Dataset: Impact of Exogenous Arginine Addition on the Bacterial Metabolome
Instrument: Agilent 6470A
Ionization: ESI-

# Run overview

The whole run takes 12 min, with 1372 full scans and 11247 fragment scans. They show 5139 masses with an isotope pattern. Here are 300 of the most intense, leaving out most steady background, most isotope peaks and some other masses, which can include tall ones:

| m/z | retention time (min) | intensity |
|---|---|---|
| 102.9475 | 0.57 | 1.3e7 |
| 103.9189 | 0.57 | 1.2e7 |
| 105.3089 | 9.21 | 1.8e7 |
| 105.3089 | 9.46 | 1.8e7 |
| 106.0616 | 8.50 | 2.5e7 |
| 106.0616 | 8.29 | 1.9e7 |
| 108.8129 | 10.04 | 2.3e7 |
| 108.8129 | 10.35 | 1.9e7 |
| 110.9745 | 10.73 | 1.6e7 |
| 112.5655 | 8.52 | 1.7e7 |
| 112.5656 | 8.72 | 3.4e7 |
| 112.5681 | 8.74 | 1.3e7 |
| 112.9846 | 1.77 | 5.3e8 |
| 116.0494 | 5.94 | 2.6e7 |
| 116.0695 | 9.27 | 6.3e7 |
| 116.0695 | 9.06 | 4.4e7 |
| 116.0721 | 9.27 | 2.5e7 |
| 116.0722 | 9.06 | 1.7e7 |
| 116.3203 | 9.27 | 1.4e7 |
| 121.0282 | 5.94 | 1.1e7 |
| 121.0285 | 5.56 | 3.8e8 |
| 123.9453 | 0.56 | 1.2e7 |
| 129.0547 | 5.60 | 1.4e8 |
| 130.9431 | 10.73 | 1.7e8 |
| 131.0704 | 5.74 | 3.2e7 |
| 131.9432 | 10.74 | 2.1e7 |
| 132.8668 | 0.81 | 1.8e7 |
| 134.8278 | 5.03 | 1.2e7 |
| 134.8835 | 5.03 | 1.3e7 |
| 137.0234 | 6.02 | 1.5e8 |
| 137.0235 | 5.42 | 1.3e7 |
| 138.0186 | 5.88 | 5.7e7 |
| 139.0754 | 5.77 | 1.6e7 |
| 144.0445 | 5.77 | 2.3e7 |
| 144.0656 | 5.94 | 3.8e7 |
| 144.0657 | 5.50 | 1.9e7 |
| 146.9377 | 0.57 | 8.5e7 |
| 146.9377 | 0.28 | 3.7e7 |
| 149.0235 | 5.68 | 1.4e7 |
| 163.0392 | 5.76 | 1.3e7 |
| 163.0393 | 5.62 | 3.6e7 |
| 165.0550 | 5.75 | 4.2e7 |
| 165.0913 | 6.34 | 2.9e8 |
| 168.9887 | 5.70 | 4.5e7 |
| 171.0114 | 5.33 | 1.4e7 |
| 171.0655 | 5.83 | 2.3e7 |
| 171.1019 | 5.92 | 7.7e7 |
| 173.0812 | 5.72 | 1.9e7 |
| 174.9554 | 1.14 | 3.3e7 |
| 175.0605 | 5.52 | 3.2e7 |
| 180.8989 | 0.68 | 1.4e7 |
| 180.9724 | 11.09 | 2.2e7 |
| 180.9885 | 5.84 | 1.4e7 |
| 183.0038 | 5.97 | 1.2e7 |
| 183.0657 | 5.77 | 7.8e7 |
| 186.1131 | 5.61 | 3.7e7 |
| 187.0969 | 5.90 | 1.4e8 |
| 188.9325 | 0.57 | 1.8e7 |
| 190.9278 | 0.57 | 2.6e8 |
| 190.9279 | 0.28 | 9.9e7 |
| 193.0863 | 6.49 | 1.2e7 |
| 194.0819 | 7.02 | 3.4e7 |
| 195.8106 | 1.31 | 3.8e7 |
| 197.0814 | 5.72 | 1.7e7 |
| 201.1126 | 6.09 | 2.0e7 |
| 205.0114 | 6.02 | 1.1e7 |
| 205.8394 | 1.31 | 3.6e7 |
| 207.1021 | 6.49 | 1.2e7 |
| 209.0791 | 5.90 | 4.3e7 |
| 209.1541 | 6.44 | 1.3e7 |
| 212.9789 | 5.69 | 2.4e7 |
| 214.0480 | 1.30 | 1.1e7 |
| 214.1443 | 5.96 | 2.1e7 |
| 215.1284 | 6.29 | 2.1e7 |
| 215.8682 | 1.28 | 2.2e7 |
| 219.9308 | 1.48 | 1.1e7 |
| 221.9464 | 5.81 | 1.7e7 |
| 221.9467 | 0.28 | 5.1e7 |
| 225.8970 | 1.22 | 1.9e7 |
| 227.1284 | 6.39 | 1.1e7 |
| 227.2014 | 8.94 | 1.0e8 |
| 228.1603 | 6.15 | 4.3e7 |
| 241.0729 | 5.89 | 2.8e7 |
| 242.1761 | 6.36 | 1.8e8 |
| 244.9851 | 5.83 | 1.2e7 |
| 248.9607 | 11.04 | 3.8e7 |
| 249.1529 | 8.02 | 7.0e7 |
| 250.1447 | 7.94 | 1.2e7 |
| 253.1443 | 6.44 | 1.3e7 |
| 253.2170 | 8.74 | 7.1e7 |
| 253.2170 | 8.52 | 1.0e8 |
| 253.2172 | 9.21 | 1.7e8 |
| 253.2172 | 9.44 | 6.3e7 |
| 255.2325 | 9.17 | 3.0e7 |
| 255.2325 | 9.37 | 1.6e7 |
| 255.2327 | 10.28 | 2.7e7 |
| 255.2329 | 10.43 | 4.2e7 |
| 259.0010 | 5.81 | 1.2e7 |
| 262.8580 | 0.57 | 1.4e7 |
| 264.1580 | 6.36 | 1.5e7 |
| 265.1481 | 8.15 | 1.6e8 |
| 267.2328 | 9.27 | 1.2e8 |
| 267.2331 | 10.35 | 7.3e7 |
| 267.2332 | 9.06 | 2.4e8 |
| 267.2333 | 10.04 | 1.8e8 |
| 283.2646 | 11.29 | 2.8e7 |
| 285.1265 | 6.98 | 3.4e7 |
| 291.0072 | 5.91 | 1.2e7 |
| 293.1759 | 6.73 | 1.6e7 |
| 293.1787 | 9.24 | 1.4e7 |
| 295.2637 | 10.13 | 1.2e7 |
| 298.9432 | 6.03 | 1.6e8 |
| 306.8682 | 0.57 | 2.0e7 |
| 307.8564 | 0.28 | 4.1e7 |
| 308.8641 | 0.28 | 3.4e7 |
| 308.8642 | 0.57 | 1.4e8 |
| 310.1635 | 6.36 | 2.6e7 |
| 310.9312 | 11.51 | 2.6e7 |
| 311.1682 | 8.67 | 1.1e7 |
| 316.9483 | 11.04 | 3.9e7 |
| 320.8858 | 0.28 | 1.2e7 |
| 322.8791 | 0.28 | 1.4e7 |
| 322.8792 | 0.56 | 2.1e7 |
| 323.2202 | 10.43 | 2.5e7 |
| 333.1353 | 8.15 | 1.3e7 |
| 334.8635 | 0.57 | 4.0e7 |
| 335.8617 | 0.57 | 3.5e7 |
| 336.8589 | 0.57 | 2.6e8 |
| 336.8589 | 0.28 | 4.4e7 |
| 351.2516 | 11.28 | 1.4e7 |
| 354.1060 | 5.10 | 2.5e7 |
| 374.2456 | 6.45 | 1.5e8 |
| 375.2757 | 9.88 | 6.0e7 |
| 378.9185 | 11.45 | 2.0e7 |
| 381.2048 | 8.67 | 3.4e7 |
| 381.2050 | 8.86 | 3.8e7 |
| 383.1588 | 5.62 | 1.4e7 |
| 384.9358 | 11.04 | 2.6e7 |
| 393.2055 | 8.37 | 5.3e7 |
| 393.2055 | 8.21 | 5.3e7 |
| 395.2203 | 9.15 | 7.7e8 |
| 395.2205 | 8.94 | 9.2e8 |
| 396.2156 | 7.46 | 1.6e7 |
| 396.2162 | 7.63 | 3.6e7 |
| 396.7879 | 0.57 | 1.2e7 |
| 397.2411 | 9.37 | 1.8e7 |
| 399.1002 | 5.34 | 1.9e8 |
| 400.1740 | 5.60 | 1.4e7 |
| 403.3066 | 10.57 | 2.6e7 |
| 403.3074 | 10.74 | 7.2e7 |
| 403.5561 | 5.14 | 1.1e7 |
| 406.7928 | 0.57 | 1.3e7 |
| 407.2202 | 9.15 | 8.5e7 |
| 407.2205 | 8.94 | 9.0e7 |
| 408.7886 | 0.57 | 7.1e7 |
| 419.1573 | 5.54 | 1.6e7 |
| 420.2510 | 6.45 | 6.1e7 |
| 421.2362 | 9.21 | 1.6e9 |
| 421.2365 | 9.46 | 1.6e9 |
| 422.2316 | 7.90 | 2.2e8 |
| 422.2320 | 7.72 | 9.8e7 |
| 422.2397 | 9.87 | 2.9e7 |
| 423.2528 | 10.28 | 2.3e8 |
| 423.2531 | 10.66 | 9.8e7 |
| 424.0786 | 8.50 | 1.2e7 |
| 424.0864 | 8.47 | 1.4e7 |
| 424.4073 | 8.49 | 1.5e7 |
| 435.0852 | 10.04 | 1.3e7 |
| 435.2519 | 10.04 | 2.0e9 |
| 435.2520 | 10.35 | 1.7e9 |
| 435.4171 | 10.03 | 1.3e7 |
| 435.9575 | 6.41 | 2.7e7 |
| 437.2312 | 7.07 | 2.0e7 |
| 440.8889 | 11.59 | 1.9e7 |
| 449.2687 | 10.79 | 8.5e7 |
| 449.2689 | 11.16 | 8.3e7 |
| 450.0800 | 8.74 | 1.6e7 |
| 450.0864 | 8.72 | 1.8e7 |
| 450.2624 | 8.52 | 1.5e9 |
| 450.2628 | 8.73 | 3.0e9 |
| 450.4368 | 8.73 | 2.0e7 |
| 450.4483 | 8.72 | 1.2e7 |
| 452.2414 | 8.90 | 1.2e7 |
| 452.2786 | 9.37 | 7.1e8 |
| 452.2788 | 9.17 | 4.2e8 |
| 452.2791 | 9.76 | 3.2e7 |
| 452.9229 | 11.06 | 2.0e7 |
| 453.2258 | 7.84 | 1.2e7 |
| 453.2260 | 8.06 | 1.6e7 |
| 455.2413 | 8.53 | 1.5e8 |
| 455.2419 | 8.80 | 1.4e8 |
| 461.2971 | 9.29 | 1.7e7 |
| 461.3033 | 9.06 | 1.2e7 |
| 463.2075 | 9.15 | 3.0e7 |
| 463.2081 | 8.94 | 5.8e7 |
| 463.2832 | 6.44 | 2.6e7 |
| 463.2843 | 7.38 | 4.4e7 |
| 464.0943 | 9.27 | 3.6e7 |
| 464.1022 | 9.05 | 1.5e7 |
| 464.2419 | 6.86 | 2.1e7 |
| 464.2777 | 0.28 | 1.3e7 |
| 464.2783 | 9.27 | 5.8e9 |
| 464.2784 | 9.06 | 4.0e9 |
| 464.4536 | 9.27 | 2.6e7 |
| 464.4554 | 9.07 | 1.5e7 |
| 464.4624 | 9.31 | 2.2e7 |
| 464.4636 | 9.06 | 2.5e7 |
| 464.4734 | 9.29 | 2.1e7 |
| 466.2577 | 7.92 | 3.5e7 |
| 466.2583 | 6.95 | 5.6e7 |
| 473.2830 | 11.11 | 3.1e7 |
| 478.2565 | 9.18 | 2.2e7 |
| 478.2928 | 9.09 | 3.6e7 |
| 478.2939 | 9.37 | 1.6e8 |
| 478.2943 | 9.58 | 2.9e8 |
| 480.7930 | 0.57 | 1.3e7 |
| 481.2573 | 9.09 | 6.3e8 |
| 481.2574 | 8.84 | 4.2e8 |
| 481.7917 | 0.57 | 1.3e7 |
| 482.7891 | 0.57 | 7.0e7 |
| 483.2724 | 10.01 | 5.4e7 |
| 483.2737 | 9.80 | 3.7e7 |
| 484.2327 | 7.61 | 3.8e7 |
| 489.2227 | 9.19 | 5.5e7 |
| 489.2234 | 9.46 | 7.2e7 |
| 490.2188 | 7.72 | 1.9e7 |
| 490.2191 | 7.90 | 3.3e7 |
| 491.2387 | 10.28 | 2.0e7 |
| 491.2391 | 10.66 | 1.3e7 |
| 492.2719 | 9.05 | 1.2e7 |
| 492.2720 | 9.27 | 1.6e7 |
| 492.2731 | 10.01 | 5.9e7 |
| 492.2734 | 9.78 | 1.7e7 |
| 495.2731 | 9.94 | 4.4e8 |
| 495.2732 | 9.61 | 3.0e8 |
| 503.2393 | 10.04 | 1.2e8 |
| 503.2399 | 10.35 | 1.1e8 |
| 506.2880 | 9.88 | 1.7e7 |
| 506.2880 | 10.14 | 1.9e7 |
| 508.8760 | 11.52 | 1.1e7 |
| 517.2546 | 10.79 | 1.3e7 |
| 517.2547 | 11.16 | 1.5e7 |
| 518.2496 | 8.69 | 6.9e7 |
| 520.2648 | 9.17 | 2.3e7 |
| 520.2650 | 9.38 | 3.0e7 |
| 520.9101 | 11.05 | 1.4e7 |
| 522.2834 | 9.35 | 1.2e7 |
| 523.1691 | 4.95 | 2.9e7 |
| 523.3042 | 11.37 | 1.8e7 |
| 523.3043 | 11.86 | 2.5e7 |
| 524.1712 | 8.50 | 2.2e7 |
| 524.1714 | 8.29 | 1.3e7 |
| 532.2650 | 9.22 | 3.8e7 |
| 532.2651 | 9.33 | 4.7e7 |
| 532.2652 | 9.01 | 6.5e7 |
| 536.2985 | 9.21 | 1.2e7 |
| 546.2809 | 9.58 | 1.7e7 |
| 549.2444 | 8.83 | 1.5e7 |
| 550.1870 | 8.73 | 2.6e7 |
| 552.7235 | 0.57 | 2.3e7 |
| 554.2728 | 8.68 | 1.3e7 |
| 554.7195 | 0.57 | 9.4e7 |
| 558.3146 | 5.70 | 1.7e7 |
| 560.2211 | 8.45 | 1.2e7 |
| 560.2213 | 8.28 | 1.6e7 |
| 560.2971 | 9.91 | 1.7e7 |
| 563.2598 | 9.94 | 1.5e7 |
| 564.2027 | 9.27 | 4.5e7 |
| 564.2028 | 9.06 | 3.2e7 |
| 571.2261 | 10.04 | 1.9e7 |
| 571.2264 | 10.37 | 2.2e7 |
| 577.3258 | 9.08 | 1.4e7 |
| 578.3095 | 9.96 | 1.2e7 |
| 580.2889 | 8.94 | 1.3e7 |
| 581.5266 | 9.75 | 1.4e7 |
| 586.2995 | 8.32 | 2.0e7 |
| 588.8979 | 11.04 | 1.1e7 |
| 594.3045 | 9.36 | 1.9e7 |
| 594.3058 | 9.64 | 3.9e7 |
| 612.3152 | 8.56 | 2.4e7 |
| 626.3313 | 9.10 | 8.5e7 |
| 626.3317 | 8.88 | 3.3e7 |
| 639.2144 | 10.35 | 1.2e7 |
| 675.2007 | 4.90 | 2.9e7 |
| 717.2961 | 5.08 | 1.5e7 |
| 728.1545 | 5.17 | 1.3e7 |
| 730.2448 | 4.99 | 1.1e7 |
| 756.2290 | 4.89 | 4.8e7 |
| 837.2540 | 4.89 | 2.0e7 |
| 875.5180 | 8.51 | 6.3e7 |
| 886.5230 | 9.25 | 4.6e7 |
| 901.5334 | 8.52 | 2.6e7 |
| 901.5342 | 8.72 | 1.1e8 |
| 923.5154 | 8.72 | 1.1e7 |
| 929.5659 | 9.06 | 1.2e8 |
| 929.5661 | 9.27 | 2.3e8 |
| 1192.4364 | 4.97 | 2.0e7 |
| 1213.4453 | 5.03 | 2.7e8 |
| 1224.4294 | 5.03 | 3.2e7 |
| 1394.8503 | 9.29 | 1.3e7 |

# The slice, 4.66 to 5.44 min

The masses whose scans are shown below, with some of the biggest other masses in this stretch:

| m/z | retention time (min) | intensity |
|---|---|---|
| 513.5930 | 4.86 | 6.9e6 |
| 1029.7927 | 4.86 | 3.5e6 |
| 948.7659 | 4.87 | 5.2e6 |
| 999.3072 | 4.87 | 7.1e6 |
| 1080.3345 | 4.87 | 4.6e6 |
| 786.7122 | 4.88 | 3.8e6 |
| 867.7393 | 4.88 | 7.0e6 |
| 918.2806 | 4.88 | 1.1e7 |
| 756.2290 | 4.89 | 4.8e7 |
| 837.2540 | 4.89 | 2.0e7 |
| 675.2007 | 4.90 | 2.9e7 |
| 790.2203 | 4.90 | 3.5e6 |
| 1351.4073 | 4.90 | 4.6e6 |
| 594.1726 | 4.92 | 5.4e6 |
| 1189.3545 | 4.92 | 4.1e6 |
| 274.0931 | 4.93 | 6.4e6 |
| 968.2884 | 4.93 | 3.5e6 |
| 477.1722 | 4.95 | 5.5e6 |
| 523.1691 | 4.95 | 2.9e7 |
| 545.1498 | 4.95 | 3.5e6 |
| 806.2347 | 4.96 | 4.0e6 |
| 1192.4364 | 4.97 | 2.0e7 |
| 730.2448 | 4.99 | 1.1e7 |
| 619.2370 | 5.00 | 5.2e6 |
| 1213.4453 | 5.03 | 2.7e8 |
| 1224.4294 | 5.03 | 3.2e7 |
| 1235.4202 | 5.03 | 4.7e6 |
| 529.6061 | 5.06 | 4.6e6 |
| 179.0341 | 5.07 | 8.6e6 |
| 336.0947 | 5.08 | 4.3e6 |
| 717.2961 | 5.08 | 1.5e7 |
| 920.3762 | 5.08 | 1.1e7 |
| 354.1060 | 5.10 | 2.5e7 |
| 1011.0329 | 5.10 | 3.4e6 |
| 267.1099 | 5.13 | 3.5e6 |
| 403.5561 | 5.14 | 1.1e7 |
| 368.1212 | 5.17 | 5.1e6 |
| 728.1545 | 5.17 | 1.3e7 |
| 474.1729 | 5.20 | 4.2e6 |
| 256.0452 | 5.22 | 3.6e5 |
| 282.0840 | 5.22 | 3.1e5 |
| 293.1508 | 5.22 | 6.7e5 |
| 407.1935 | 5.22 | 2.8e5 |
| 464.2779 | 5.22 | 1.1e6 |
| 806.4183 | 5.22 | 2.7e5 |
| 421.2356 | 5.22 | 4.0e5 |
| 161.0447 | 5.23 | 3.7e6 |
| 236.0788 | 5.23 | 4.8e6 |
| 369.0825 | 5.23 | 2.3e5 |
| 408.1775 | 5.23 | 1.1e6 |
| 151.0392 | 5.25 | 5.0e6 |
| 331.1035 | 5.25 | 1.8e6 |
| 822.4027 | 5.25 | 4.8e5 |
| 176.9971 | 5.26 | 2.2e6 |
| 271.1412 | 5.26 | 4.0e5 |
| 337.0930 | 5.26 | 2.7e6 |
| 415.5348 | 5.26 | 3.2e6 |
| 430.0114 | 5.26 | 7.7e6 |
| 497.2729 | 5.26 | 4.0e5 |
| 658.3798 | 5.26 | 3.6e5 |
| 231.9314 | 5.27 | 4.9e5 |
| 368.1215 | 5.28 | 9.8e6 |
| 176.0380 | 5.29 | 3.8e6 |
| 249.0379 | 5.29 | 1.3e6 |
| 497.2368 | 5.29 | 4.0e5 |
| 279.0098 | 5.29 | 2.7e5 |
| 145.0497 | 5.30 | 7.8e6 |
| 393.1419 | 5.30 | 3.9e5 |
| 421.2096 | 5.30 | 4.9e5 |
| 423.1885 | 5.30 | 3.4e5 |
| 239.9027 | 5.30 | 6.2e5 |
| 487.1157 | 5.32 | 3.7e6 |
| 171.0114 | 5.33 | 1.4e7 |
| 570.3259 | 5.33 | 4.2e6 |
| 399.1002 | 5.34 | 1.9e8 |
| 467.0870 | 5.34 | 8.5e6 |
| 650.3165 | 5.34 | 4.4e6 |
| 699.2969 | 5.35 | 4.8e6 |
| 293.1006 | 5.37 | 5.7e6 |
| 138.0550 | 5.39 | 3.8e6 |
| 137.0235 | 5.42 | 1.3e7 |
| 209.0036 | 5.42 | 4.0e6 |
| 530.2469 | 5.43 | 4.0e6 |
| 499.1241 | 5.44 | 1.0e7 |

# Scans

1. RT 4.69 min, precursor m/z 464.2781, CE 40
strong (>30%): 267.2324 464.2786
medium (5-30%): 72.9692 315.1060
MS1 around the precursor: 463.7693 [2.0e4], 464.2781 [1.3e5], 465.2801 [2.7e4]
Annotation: Likely the lipid LPE 17:1 (C22H44NO7P, [M-H]-). (p = 0.72).
Peak formulas, by exact mass:
- 464.2786 C22H43NO7P- (precursor)
- 267.2324 C17H31O2- loss of C5H12NO5P

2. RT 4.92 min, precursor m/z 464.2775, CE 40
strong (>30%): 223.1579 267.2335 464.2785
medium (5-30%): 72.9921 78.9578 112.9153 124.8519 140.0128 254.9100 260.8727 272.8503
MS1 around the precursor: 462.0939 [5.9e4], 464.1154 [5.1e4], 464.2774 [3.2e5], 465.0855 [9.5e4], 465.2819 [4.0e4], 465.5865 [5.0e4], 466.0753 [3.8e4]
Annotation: The ion is C22H43NO7P-.

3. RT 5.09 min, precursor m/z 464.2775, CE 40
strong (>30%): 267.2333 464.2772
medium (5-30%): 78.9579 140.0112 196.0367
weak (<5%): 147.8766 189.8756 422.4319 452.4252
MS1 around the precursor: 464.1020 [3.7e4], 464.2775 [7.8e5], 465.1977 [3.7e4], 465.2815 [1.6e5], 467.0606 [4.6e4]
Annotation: LPE 17:1, C22H44NO7P, [M-H]-; lysophosphatidylethanolamine by its class-specific fragments.
Peak formulas, by exact mass:
- 464.2772 C22H43NO7P- (precursor)
- 196.0367 C5H11NO5P-
- 140.0112 C2H7NO4P-
- 78.9579 O3P-

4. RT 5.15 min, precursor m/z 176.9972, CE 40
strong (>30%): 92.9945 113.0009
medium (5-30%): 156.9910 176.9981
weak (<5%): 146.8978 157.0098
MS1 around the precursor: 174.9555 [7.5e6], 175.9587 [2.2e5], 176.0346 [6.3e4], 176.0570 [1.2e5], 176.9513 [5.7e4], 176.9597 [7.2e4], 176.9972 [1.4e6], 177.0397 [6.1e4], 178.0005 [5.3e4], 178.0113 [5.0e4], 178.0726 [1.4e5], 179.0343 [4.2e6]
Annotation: The ion is C4H2F5O2-. (p = 0.99).
Peak formulas, by exact mass:
- 176.9981 C4H2F5O2- (precursor)
- 156.9910 C4HF4O2- loss of HF
- 113.0009 C3HF4- loss of CHFO2
- 92.9945 C3F3- loss of CH2F2O2

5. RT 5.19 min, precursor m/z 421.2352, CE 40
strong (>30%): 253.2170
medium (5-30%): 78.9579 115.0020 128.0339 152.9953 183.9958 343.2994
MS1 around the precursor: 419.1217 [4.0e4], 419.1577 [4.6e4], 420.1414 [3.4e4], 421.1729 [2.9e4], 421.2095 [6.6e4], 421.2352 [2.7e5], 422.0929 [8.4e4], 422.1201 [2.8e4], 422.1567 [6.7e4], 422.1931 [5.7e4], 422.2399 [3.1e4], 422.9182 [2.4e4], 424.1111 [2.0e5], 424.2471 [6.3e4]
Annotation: Ion C20H38O7P-, likely [M-H]- of C20H39O7P; structure open. (p = 0.94). Likely class: Glycerophospholipids.
Candidates for C20H39O7P [M-H]-, with the chance of each:
- CCCCCCC=CCCCCCCCC(=O)OCC(O)COP(=O)(O)OC (in silico): 0.17
- CCCCCCC=CCCCCCCCC(=O)OC(CO)COP(=O)(O)OC (in silico): 0.04
- something else: 0.79
Peak formulas, by exact mass:
- 253.2170 C16H29O2- loss of C4H9O5P
- 152.9953 C3H6O5P-
- 115.0020 C4H3O4-
- 78.9579 O3P-

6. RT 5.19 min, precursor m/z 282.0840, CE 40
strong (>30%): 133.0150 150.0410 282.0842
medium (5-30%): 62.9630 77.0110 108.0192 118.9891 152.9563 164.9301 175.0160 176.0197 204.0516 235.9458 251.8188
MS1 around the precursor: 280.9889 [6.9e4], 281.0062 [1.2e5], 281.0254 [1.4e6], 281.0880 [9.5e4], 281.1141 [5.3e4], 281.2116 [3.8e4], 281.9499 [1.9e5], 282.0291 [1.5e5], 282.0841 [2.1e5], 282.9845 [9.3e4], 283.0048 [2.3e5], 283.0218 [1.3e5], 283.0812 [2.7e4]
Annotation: The ion is C10H12N5O5-. (p = 1.00). Likely class: Purine nucleosides.
Peak formulas, by exact mass:
- 282.0842 C10H12N5O5- (precursor)
- 204.0516 C8H6N5O2- loss of C2H6O3
- 150.0410 C5H4N5O- loss of C5H8O4
- 108.0192 C4H2N3O- loss of C6H10N2O4

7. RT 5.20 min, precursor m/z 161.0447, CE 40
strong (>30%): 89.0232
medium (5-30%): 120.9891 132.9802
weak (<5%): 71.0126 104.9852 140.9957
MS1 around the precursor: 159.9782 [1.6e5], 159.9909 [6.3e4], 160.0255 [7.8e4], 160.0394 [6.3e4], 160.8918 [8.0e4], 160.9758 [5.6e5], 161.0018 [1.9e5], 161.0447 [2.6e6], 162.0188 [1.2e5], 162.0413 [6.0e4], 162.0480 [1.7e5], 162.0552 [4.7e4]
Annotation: The ion is C6H9O5-. (p = 0.91).
Peak formulas, by exact mass:
- 89.0232 C3H5O3- loss of C3H4O2

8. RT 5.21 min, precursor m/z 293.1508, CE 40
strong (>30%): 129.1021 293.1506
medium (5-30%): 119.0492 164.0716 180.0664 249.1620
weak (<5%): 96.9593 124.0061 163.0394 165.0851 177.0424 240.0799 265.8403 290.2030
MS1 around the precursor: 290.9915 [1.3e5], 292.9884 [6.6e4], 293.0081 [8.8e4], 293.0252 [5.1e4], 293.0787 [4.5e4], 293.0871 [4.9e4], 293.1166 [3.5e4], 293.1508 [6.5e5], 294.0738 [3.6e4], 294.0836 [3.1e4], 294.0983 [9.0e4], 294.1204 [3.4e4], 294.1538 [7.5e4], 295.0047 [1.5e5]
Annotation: Ion C15H21N2O4-, likely [M-H]- of C15H22N2O4; structure open. (p = 0.96).
Candidates for C15H22N2O4 [M-H]-, with the chance of each:
- H-Leu-Tyr-OH, CC(C)CC(N)C(=O)NC(Cc1ccc(O)cc1)C(=O)O: 0.25
- Ile-Tyr, CCC(C)C(N)C(=O)NC(Cc1ccc(O)cc1)C(=O)O: 0.11
- 2-(6-aminohexanoylamino)-3-(4-hydroxyphenyl)propanoic acid, NCCCCCC(=O)NC(Cc1ccc(O)cc1)C(=O)O: 0.03
- something else: 0.61
Peak formulas, by exact mass:
- 293.1506 C15H21N2O4- (precursor)
- 180.0664 C9H10NO3- loss of C6H11NO
- 164.0716 C9H10NO2- loss of C6H11NO2
- 163.0394 C9H7O3- loss of C6H14N2O
- 129.1021 C6H13N2O- loss of C9H8O3
- 119.0492 C8H7O- loss of C7H14N2O3

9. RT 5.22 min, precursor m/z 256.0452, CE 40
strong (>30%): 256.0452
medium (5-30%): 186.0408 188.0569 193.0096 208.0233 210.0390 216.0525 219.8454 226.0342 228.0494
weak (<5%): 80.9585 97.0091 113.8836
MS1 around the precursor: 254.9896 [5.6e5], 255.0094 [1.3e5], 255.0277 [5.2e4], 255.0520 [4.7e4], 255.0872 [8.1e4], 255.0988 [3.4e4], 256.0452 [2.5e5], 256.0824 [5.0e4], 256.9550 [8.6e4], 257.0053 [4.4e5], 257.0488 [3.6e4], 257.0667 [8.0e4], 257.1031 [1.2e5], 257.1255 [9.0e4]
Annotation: The ion is C9H7N5NaO3-. Another ion of the same compound would help confirm this. (p = 0.98).
Peak formulas, by exact mass:
- 256.0452 C9H7N5NaO3- (precursor)
- 228.0494 C8H7N5NaO2- loss of CO
- 226.0342 C8H5N5NaO2- loss of CH2O
- 216.0525 C9H6N5O2- loss of HNaO
- 210.0390 C8H5N5NaO- loss of CH2O2
- 188.0569 C8H6N5O- loss of CHNaO2

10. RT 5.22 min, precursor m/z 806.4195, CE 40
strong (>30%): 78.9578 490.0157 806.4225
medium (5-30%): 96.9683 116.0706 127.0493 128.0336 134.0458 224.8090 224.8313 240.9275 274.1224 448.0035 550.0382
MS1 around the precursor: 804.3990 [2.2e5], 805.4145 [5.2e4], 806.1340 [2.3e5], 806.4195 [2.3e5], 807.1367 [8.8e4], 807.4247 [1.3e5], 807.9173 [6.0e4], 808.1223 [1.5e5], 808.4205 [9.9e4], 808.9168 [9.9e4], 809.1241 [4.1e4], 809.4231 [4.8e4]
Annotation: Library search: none. Formula: undetermined. The spectrum may be mixed.

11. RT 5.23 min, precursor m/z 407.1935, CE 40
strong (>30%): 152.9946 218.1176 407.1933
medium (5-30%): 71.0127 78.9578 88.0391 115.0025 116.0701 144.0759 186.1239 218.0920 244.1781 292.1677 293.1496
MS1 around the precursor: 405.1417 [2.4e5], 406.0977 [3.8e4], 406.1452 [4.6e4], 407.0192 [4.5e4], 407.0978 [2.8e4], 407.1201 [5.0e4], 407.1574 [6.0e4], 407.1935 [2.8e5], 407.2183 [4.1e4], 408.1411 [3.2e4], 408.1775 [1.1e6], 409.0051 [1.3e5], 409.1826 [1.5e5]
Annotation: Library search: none. Candidate ion formulas, none certain: C18H32ClN2O6-, score 0.10.

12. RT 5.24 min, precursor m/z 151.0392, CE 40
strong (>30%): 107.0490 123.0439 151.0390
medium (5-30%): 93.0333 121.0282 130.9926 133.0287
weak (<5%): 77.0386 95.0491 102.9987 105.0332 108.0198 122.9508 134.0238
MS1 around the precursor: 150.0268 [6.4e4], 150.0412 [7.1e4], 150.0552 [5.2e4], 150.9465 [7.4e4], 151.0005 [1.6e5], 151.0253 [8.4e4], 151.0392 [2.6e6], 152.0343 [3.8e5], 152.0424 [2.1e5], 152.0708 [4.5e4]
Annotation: The ion is C8H7O3-. (p = 1.00).
Peak formulas, by exact mass:
- 151.0390 C8H7O3- (precursor)
- 133.0287 C8H5O2- loss of H2O
- 123.0439 C7H7O2- loss of CO
- 121.0282 C7H5O2- loss of CH2O
- 107.0490 C7H7O- loss of CO2
- 105.0332 C7H5O- loss of CH2O2
- 95.0491 C6H7O- loss of C2O2
- 93.0333 C6H5O- loss of C2H2O2

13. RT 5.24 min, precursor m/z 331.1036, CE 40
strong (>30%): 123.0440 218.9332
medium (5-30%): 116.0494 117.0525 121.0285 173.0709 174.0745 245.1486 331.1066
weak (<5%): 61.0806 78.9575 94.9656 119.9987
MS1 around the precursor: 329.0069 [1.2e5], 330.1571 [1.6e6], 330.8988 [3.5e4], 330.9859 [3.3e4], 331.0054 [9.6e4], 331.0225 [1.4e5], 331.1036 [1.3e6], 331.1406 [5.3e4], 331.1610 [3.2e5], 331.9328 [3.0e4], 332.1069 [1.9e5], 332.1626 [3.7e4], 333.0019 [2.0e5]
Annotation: [M+HCOO]- of C13H18O7; a weak lead is Salicin, OCc1ccccc1OC1OC(CO)C(O)C(O)C1O or something close to it. (p = 0.67).
Candidates for C13H18O7 [M+HCOO]-, with the chance of each:
- Salicin, OCc1ccccc1OC1OC(CO)C(O)C(O)C1O: 0.44
- Gastrodin, OCc1ccc(OC2OC(CO)C(O)C(O)C2O)cc1: 0.08
- something else: 0.48
Peak formulas, by exact mass:
- 123.0440 C7H7O2-
- 121.0285 C7H5O2-

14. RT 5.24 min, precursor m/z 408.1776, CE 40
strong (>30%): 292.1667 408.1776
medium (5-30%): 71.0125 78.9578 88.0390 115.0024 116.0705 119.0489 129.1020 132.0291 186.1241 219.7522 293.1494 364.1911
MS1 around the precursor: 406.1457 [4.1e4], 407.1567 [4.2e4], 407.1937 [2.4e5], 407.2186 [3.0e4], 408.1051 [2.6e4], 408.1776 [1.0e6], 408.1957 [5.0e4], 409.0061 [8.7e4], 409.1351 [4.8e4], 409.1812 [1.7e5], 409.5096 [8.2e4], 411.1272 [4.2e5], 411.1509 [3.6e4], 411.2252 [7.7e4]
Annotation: [M-H]- of C19H27N3O7; a weak lead is Tyr-Leu-Asp, CC(C)CC(NC(=O)C(N)Cc1ccc(O)cc1)C(=O)NC(CC(=O)O)C(=O)O or something close to it. (p = 0.51).
Peak formulas, by exact mass:
- 408.1776 C19H26N3O7- (precursor)
- 293.1494 C15H21N2O4- loss of C4H5NO3
- 292.1667 C17H24O4-•
- 186.1241 C8H16N3O2-
- 132.0291 C4H6NO4-
- 129.1020 C6H13N2O-
- 119.0489 C8H7O-
- 116.0705 C5H10NO2-
- 115.0024 C4H3O4-
- 88.0390 C3H6NO2-
- 71.0125 C3H3O2-

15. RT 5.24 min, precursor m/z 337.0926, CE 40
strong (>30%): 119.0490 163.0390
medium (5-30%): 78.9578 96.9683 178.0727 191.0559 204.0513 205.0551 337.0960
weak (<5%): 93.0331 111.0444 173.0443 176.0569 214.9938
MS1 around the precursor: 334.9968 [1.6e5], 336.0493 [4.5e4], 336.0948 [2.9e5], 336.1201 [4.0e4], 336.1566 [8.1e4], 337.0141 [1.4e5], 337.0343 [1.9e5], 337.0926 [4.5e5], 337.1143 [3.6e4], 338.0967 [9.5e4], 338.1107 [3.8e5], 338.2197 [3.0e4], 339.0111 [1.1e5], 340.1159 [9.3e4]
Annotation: [M-H]- of C16H18O8, probably O=C(C=Cc1ccc(O)cc1)OC1CC(O)(C(=O)O)CC(O)C1O. (p = 0.84).
Candidates for C16H18O8 [M-H]-, with the chance of each:
- O=C(C=Cc1ccc(O)cc1)OC1CC(O)(C(=O)O)CC(O)C1O: 0.84
- something else: 0.16
Peak formulas, by exact mass:
- 191.0559 C7H11O6- quinate
- 173.0443 C7H9O5- (*C1CC(O)(C(=O)O)CC(O)C1O)
- 163.0390 C9H7O3- coumarate
- 119.0490 C8H7O- (*C=Cc1ccc(O)cc1)

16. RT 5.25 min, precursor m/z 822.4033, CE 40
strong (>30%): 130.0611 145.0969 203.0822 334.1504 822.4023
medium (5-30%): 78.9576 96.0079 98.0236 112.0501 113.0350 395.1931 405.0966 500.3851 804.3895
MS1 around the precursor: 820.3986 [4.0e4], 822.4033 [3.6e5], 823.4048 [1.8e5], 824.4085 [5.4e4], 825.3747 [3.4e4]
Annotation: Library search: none. Formula: undetermined. Precursor loses H2O to 804.3895.

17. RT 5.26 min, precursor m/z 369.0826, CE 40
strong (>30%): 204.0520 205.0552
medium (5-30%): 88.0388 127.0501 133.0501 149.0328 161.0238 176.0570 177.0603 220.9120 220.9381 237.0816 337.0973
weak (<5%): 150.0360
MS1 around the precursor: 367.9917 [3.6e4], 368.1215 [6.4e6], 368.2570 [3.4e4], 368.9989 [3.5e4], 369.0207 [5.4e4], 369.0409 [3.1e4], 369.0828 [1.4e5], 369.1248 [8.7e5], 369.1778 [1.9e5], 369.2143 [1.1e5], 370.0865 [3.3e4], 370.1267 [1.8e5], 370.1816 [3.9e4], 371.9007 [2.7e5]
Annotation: Best ion formula, uncertain: C15H12F3N4O4-. Another ion of the same compound would help confirm this. The spectrum may be mixed.

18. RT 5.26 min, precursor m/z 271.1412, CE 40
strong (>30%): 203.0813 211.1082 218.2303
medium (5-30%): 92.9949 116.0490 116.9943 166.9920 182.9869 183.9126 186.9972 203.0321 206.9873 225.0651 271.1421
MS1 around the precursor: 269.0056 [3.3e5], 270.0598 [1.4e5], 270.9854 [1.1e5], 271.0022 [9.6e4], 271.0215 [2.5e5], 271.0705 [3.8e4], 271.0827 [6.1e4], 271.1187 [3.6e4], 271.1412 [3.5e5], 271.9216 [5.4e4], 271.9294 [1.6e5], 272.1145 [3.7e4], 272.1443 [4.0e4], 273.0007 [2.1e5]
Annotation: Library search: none. Formula: undetermined. The spectrum may be mixed.

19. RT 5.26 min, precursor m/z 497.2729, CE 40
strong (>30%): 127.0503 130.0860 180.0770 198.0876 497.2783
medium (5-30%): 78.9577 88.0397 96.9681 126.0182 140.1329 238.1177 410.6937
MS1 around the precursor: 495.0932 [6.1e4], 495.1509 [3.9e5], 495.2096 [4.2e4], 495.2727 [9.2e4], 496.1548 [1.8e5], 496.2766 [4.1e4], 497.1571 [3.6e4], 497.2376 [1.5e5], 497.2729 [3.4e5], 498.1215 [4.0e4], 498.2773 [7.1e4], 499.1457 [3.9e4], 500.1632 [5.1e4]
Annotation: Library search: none. Formula: undetermined.

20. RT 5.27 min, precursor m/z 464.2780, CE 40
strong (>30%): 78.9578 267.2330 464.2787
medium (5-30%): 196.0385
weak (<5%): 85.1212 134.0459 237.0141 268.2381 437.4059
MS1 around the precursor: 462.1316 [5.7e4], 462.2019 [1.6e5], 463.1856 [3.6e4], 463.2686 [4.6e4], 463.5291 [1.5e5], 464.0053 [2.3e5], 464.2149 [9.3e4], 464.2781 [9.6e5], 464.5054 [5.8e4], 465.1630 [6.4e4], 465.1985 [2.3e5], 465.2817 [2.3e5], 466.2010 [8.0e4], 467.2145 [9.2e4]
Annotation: Level 3: LPE 17:1 | C22H44NO7P | [M-H]-.
Peak formulas, by exact mass:
- 464.2787 C22H43NO7P- (precursor)
- 134.0459 C4H8NO4-
- 78.9578 O3P-

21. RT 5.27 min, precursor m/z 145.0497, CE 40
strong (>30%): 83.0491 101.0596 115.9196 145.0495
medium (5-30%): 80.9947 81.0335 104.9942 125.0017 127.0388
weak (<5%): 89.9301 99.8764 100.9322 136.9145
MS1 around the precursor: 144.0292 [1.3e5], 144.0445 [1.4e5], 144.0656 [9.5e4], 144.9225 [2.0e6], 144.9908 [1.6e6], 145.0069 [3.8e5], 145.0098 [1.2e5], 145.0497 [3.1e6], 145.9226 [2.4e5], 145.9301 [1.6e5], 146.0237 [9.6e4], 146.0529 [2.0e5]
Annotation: The ion is C6H9O4-. (p = 1.00).
Peak formulas, by exact mass:
- 145.0495 C6H9O4- (precursor)
- 127.0388 C6H7O3- loss of H2O
- 101.0596 C5H9O2- loss of CO2
- 83.0491 C5H7O- loss of CH2O3
- 81.0335 C5H5O- loss of CH2O2 + H2O

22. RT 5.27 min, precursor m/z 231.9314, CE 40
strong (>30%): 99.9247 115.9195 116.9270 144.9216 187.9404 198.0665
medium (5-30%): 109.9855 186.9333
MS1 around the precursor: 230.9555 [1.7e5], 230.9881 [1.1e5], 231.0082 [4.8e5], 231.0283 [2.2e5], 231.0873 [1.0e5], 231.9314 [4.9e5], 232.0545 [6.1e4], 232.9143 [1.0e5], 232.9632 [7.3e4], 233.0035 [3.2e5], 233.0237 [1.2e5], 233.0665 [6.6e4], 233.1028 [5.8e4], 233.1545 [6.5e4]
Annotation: Reads as inorganic or metal-containing ion. (p = 0.80)

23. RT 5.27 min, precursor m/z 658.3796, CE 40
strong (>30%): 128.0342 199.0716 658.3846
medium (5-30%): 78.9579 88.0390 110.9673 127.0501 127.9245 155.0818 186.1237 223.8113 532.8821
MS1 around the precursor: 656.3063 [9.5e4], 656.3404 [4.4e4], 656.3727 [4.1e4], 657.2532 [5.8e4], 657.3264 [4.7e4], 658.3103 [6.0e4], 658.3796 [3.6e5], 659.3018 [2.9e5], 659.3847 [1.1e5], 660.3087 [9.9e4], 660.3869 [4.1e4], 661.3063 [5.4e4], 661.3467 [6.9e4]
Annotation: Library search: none. Formula: undetermined.

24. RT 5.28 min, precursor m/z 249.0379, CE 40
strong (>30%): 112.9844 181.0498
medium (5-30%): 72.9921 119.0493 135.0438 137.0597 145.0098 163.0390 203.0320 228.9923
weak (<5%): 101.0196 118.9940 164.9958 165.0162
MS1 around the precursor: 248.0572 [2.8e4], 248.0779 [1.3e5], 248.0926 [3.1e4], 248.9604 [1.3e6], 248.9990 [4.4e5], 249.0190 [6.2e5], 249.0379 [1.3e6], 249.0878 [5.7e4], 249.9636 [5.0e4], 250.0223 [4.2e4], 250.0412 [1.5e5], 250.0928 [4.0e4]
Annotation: The ion is C10H10NaO6-. Another ion of the same compound would help confirm this. (p = 0.98).
Peak formulas, by exact mass:
- 203.0320 C9H8NaO4- loss of CH2O2
- 181.0498 C9H9O4- loss of CHNaO2
- 163.0390 C9H7O3- loss of CH3NaO3
- 137.0597 C8H9O2- loss of C2HNaO4
- 135.0438 C8H7O2- loss of C2H3NaO4
- 119.0493 C8H7O- loss of C2H3NaO5
- 112.9844 C2H2NaO4- loss of C8H8O2
- 72.9921 C2HO3- loss of C8H9NaO3

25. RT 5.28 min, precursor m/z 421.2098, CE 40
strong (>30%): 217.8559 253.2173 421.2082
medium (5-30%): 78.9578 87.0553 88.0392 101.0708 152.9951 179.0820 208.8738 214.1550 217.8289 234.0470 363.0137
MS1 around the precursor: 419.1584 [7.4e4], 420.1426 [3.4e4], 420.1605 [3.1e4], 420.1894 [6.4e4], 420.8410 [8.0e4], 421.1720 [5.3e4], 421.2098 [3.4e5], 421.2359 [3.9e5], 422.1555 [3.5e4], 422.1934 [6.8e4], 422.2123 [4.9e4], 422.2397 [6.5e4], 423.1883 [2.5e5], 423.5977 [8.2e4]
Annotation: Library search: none. Formula: undetermined. The spectrum may be mixed.

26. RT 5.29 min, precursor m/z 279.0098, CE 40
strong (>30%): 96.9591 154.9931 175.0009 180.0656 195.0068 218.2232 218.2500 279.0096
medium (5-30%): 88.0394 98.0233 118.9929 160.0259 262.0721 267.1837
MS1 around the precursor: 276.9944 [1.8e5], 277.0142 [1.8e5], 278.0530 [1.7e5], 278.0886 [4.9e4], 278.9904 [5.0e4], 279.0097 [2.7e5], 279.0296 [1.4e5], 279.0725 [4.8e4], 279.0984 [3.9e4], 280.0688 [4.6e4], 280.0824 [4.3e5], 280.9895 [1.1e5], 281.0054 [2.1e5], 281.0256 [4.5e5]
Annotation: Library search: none. Formula: undetermined. The spectrum may be mixed.

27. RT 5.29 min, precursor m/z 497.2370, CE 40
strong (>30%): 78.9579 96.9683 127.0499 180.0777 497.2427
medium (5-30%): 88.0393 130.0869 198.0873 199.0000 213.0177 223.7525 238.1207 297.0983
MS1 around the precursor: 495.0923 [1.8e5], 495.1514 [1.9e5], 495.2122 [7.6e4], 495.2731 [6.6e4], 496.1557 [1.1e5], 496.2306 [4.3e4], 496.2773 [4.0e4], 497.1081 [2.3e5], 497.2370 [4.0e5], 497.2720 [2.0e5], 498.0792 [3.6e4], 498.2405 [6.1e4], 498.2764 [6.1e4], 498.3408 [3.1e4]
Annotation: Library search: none. Formula: undetermined. The spectrum may be mixed.

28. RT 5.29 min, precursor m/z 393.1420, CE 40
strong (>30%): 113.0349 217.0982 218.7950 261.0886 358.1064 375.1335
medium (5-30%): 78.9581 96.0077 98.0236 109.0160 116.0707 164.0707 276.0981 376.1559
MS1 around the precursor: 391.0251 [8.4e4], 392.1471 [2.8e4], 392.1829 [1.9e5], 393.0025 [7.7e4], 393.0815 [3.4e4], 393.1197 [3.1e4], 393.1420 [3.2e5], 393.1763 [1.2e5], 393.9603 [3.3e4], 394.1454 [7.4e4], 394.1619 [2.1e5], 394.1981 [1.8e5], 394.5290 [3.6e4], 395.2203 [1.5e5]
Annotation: Best ion formula, uncertain: C17H21N4O7-. A better scan would help confirm this.

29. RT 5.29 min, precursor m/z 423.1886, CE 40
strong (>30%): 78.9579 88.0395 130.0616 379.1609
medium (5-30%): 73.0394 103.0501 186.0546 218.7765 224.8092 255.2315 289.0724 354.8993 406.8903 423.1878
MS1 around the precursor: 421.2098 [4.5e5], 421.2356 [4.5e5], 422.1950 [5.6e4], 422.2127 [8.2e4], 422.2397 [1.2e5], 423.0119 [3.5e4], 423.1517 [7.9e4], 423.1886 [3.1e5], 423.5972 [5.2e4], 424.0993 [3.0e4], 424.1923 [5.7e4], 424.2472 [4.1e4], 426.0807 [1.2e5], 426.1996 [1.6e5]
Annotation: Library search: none. Formula: undetermined.

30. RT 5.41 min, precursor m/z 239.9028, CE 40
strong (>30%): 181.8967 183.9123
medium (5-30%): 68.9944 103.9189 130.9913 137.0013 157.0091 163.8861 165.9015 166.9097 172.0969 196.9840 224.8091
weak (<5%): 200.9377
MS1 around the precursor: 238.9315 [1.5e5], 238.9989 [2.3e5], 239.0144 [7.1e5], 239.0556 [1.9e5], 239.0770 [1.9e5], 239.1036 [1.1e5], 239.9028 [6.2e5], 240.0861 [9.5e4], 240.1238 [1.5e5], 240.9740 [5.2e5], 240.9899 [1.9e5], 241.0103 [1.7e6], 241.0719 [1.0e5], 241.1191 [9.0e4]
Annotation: Reads as iron adduct ion (FeC3H4O7S-). (p = 0.58)

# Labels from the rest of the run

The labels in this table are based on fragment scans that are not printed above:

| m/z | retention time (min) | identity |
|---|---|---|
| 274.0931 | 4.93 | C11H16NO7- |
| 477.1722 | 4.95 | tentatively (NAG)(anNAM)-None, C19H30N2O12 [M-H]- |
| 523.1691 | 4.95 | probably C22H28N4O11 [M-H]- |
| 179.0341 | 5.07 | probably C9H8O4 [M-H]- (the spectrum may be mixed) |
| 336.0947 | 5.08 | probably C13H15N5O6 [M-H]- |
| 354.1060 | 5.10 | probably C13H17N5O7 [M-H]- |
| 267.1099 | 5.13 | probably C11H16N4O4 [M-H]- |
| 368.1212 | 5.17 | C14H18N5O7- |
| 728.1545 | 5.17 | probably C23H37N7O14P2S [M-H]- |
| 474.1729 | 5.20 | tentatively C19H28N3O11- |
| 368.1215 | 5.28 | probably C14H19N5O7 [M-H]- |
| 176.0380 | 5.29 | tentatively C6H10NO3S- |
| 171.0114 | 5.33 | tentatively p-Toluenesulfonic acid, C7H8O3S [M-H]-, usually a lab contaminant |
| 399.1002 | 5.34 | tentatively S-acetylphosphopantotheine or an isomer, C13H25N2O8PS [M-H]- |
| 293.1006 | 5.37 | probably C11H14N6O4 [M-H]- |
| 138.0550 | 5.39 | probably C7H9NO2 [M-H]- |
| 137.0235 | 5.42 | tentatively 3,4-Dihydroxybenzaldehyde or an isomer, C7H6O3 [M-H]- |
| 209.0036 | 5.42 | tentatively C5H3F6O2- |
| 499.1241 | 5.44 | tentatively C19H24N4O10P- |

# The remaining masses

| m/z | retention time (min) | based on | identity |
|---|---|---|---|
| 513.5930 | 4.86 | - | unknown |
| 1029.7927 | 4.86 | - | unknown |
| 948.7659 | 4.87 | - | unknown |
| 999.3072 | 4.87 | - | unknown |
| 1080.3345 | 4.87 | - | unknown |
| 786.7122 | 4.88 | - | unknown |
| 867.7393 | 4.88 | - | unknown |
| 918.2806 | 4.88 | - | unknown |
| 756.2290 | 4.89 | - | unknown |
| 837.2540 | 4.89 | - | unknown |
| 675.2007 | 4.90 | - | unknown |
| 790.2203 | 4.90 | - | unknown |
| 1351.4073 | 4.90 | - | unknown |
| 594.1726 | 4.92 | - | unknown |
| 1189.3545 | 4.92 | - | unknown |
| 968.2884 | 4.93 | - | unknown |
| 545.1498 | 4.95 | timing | probably [M+Na-2H]- of the molecule that gives 523.1691 (C22H28N4O11) |
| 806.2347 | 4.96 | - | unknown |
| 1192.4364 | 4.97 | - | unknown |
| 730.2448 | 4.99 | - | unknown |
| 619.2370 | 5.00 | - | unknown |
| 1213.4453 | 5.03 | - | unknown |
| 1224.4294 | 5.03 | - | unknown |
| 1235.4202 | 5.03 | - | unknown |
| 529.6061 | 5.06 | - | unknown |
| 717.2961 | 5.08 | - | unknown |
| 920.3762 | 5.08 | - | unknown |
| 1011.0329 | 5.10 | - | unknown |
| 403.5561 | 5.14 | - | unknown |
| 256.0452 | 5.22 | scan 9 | probably C9H7N5NaO3- |
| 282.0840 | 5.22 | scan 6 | C10H12N5O5- |
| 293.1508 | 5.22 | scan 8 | probably C15H22N2O4 [M-H]- |
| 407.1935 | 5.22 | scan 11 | unknown |
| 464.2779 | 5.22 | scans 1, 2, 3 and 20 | likely LPE 17:1, C22H44NO7P [M-H]-, often an added standard |
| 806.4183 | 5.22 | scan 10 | unknown |
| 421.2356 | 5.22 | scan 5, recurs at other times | probably C20H39O7P [M-H]- (perhaps background, or a peak's tail) |
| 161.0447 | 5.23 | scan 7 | C6H9O5- |
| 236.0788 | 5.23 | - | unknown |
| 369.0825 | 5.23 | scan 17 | tentatively C15H12F3N4O4- (the spectrum may be mixed) |
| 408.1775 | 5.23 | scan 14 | tentatively Tyr-Leu-Asp or an isomer, C19H27N3O7 [M-H]- |
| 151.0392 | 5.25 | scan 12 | C8H7O3- |
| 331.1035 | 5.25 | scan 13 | tentatively Salicin or an isomer, C13H18O7 [M+HCOO]- |
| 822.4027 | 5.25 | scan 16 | unknown |
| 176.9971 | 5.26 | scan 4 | C4H2F5O2- |
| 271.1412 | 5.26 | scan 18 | unknown |
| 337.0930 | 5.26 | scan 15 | likely O=C(C=Cc1ccc(O)cc1)OC1CC(O)(C(=O)O)CC(O)C1O, C16H18O8 [M-H]- |
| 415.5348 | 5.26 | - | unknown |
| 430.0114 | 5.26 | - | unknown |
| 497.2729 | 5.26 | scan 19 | unknown |
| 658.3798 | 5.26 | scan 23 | unknown |
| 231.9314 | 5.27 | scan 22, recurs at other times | probably an inorganic or metal-containing ion (perhaps background, or a peak's tail) |
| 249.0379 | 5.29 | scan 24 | probably C10H10NaO6- |
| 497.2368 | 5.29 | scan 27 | unknown |
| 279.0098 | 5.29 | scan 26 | unknown |
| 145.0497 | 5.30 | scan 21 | C6H9O4- |
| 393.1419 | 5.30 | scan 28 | tentatively C17H21N4O7- |
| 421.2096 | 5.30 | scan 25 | unknown |
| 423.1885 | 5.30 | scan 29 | unknown |
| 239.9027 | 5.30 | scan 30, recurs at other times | probably an iron adduct ion (perhaps background, or a peak's tail) |
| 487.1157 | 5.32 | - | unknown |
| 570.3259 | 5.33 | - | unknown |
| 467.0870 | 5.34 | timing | probably [M-H+HCOONa]- of the molecule that gives 399.1002 (tentatively S-acetylphosphopantotheine or an isomer) |
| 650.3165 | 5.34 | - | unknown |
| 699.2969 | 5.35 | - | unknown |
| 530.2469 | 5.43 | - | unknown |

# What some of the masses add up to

- At 4.95 min, 2 masses probably come from one molecule, C22H28N4O11: 523.1691 [M-H]- and 545.1498 [M+Na-2H]-.
- At 5.34 min, 2 masses probably come from one molecule, tentatively S-acetylphosphopantotheine or an isomer (C13H25N2O8PS): 399.1002 [M-H]- and 467.0870 [M-H+HCOONa]-.